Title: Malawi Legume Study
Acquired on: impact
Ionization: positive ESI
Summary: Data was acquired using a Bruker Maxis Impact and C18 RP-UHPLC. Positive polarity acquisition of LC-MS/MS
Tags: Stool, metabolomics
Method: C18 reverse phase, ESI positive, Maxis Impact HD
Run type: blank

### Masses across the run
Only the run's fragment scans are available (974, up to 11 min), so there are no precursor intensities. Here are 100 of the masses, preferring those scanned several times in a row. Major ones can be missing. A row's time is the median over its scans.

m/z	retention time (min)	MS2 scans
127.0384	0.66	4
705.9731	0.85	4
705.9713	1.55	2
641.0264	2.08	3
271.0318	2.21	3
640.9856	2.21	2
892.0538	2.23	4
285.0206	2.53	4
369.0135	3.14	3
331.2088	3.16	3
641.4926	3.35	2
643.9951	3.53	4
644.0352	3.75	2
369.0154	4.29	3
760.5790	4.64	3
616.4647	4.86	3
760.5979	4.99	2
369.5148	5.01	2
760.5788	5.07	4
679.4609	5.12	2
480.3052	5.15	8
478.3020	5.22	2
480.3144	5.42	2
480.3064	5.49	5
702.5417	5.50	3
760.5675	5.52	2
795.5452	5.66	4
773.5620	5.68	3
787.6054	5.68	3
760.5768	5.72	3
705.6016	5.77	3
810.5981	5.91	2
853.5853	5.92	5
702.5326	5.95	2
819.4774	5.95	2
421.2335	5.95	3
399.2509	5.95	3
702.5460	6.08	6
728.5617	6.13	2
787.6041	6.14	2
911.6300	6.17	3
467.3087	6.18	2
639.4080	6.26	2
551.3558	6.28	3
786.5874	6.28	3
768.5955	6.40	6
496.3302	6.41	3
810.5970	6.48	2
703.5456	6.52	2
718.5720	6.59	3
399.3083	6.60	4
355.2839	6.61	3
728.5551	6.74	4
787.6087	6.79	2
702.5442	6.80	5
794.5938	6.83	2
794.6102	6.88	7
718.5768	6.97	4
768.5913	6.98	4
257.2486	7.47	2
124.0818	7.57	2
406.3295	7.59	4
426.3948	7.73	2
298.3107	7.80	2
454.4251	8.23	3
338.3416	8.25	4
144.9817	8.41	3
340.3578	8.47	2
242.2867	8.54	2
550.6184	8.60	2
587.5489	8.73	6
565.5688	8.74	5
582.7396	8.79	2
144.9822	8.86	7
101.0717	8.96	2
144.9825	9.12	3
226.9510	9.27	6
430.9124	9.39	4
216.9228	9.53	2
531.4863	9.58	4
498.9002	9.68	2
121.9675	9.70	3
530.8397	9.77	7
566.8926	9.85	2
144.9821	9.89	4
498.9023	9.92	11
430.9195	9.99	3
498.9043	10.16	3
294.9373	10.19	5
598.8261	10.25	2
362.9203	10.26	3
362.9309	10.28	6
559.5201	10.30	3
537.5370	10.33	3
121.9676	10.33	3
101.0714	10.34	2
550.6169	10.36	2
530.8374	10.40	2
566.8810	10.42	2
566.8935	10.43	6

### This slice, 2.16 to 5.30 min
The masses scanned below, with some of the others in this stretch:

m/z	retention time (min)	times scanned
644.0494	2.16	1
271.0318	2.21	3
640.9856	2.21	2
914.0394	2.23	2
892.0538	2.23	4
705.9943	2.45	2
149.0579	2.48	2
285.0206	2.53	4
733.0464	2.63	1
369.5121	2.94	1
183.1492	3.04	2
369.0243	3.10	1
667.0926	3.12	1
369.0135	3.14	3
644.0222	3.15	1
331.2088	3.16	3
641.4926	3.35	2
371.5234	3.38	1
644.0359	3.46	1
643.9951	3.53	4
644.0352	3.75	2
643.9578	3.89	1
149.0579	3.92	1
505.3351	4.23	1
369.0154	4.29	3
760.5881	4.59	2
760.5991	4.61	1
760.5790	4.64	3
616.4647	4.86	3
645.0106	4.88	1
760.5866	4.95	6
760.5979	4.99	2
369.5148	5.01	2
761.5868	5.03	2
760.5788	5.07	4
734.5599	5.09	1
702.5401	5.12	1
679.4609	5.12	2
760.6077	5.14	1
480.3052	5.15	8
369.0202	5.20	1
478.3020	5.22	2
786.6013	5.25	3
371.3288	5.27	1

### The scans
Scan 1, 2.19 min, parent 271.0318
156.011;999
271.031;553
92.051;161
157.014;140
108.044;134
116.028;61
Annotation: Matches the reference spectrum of sulfamethizole. Formula C9H10N4O2S2, ion [M+H]+, structure Cc1nnc(NS(=O)(=O)c2ccc(N)cc2)s1. A positional isomer or stereoisomer could give the same spectrum. Compound class: Benzene and substituted derivatives.
Peaks: 271.031: C9H11N4O2S2+ (precursor) | 156.011: C6H6NO2S+ loss of C3H5N3S | 116.028: C3H6N3S+ loss of C6H5NO2S | 108.044: C6H6NO+ loss of C3H5N3OS2

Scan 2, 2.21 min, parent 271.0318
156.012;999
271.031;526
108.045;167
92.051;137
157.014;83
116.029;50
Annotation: [M+H]+ of sulfamethizole (C9H10N4O2S2); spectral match. Cc1nnc(NS(=O)(=O)c2ccc(N)cc2)s1. (Benzene and substituted derivatives).
Peaks: 271.031: C9H11N4O2S2+ (precursor) | 156.012: C6H6NO2S+ loss of C3H5N3S | 108.045: C6H6NO+ loss of C3H5N3OS2

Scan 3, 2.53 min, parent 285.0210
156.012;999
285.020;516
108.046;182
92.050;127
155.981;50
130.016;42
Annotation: Sulfachloropyridazine, C10H9ClN4O2S, [M+H]+, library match (level 2). SMILES Nc1ccc(S(=O)(=O)Nc2ccc(Cl)nn2)cc1 The isomer Sulfaclozine (Nc1ccc(S(=O)(=O)Nc2cncc(Cl)n2)cc1) fits about as well. Compound class: Benzenoids > Benzene and substituted derivatives.
Peaks: 285.020: C10H10ClN4O2S+ (precursor) | 156.012: C6H6NO2S+ loss of C4H4ClN3 | 130.016: C4H5ClN3+ loss of C6H5NO2S | 108.046: C6H6NO+ loss of C4H4ClN3OS | 92.050: C6H6N+ loss of C4H4ClN3O2S

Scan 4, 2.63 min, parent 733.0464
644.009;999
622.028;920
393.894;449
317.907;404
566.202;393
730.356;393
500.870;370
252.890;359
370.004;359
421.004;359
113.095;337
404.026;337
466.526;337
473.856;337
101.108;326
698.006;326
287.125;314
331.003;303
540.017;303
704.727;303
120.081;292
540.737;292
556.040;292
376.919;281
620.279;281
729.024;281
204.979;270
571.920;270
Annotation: Mass differences fit H2O + NH3 to 698.006.

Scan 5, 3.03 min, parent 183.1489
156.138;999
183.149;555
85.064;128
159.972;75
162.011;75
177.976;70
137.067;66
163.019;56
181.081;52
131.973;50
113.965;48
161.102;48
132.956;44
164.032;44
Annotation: Ion C10H19N2O+, likely [M+H]+ of C10H18N2O; structure open.
Peaks: 183.149: C10H19N2O+ (precursor) | 156.138: C9H18NO+ loss of HCN | 85.064: C5H9O+ loss of C5H10N2

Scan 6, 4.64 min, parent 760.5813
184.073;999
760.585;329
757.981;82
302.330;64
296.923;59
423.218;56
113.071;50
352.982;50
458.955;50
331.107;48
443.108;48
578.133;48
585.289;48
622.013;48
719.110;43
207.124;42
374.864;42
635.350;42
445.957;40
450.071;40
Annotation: Fragments are those of a phosphatidylcholine. Mass fits PC 34:1, C42H82NO8P, as [M+H]+.
Peaks: 760.585: C42H83NO8P+ (precursor) | 207.124: C9H19O5+ | 184.073: C5H15NO4P+

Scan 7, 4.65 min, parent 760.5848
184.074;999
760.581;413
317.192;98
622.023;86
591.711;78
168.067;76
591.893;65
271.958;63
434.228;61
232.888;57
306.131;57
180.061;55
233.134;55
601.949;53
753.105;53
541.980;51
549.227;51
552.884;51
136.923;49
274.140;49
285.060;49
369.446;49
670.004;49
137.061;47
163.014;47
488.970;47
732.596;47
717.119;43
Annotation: Fragments are those of a phosphatidylcholine. Mass fits PC 34:1, C42H82NO8P, as [M+H]+. Sum composition; the individual chains are not resolved.
Peaks: 760.581: C42H83NO8P+ (precursor) | 732.596: C41H83NO7P+ loss of CO | 434.228: C20H37NO7P+ | 317.192: C23H25O+ | 306.131: C9H25NO8P+ | 274.140: C9H25NO6P+ | 233.134: C18H17+ | 184.074: C5H15NO4P+ | 137.061: C8H9O2+

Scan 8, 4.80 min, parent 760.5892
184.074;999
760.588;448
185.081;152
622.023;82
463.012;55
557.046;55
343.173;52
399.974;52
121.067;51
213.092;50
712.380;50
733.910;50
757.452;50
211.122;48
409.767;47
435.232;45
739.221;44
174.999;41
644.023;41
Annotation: Fragments are those of a phosphatidylcholine. Mass fits PC 34:1, C42H82NO8P, as [M+H]+. Sum composition; the individual chains are not resolved.
Peaks: 760.588: C42H83NO8P+ (precursor) | 213.092: C14H13O2+ | 185.081: C9H13O4+ | 184.074: C5H15NO4P+ | 174.999: C2H8O7P+

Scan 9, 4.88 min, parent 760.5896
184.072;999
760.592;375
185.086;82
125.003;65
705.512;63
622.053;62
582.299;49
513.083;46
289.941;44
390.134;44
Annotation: PC 34:1, C42H82NO8P, [M+H]+; phosphatidylcholine by its class-specific fragments.
Peaks: 184.072: C5H15NO4P+

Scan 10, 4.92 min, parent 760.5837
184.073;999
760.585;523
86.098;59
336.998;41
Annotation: PC 34:1, C42H82NO8P, [M+H]+; phosphatidylcholine by its class-specific fragments. Sum composition; the individual chains are not resolved.
Peaks: 760.585: C42H83NO8P+ (precursor) | 184.073: C5H15NO4P+

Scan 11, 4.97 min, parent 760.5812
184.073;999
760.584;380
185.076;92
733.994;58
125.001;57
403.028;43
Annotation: PC 34:1, C42H82NO8P, [M+H]+; phosphatidylcholine by its class-specific fragments.
Peaks: 760.584: C42H83NO8P+ (precursor) | 184.073: C5H15NO4P+ | 125.001: C2H6O4P+

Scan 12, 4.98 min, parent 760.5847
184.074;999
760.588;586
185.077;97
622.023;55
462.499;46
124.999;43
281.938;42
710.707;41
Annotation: Level 3: PC 34:1 | C42H82NO8P | [M+H]+. Sum composition; the individual chains are not resolved.
Peaks: 760.588: C42H83NO8P+ (precursor) | 184.074: C5H15NO4P+ | 124.999: C2H6O4P+

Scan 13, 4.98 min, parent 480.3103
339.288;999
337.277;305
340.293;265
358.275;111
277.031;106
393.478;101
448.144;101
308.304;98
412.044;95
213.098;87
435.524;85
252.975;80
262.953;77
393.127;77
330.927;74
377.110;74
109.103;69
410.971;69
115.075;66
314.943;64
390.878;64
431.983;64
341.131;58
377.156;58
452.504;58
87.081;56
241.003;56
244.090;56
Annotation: [M+H]+ of LPE 18:1, C23H46NO7P (rule-based lipid annotation). Double-bond position and branching are not determined.
Peaks: 339.288: C21H39O3+ loss of C2H8NO4P | 115.075: C6H11O2+ | 87.081: C5H11O+

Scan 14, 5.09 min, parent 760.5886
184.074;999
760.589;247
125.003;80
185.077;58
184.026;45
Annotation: Lipid: PC 34:1 (C42H82NO8P, [M+H]+).
Peaks: 760.589: C42H83NO8P+ (precursor) | 184.074: C5H15NO4P+

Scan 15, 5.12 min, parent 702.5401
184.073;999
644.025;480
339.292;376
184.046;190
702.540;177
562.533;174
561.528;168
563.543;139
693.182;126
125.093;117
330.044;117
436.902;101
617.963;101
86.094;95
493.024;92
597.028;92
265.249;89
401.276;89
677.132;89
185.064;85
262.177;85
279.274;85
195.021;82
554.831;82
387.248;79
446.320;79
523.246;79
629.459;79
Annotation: The ion is best explained as C39H77NO7P+.
Peaks: 702.540: C39H77NO7P+ (precursor) | 629.459: C35H66O7P+ loss of C4H11N | 563.543: C37H71O3+ loss of C2H6NO4P | 562.533: C33H73NO3P+ loss of C6H4O4 | 561.528: C37H69O3+ loss of C2H8NO4P | 387.248: C17H40O7P+ | 195.021: C9H8O3P+ | 184.073: C5H15NO4P+

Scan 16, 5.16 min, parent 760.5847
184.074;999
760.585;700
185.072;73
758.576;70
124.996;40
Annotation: Fragments are those of a phosphatidylcholine. Mass fits PC 34:1, C42H82NO8P, as [M+H]+. Sum composition; the individual chains are not resolved.
Peaks: 760.585: C42H83NO8P+ (precursor) | 184.074: C5H15NO4P+

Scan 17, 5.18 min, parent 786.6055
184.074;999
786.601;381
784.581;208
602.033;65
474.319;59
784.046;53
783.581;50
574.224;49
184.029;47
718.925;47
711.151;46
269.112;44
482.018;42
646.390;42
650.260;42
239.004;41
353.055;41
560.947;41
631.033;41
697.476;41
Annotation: Composition C44H85NO8P+; not identified further. Class: Glycerophospholipids.
Peaks: 786.601: C44H85NO8P+ (precursor) | 474.319: C21H49NO8P+ | 184.074: C5H15NO4P+

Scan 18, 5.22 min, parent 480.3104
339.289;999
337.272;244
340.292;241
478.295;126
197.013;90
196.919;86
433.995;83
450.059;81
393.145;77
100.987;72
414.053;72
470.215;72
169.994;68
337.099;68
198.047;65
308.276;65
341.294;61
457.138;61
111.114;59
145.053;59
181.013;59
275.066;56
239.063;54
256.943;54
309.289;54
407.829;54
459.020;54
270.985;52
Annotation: lysophosphatidylethanolamine; LPE 18:1; C23H46NO7P; [M+H]+. Double-bond position and branching are not determined.
Peaks: 339.289: C21H39O3+ loss of C2H8NO4P | 337.272: C21H37O3+ | 100.987: C3HO4+

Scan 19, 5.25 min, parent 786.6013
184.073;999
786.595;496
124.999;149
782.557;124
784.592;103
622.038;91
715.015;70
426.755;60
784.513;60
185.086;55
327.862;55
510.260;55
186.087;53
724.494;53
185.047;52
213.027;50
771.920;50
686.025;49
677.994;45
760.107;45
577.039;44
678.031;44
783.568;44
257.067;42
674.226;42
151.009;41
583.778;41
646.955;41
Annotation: Level 3: PC 36:2 | C44H84NO8P | [M+H]+.
Peaks: 786.595: C44H85NO8P+ (precursor) | 184.073: C5H15NO4P+ | 124.999: C2H6O4P+

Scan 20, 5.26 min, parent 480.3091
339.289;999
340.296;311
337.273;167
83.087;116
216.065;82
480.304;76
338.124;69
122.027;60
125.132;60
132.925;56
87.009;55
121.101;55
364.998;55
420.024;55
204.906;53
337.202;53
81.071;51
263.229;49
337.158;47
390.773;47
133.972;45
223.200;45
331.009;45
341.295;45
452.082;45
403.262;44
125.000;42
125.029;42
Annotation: lysophosphatidylethanolamine; LPE 18:1; C23H46NO7P; [M+H]+. The chain is known only by its carbons and double bonds.
Peaks: 480.304: C23H47NO7P+ (precursor) | 403.262: C21H40O5P+ loss of C2H7NO2 | 339.289: C21H39O3+ loss of C2H8NO4P | 337.273: C21H37O3+ | 125.132: C9H17+ | 121.101: C9H13+ | 87.009: C3H3O3+ | 81.071: C6H9+

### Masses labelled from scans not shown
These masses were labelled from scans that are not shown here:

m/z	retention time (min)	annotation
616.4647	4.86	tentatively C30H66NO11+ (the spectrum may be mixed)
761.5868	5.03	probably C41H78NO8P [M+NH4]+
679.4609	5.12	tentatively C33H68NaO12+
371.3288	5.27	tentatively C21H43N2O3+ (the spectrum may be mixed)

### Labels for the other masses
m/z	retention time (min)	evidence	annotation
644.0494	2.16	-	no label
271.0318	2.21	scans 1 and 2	putatively sulfamethizole, C9H10N4O2S2 [M+H]+, often an added standard
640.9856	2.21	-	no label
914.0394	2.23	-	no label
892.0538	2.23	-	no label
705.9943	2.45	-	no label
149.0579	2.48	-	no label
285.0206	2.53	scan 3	putatively Sulfachloropyridazine or an isomer, C10H9ClN4O2S [M+H]+, often an added standard
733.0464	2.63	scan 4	no label
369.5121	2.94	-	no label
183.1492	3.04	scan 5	probably C10H18N2O [M+H]+
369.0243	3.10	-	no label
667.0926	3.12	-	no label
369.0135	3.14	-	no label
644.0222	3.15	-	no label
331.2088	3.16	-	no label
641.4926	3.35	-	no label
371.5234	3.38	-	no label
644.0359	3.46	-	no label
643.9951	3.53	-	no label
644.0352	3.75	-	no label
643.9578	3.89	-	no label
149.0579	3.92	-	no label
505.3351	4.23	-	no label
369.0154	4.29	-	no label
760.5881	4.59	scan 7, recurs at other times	PC 34:1, C42H82NO8P [M+H]+ (perhaps background, or a peak's tail)
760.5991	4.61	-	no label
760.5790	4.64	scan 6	PC 34:1, C42H82NO8P [M+H]+
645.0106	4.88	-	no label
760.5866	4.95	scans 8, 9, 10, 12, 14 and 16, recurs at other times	PC 34:1, C42H82NO8P [M+H]+ (perhaps background, or a peak's tail)
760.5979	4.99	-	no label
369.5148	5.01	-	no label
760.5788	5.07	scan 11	PC 34:1, C42H82NO8P [M+H]+
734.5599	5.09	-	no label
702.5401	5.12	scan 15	C39H77NO7P+
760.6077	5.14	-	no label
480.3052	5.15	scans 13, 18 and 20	LPE 18:1, C23H46NO7P [M+H]+
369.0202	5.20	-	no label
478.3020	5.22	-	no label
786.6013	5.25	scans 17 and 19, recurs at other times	PC 36:2, C44H84NO8P [M+H]+ (perhaps background, or a peak's tail)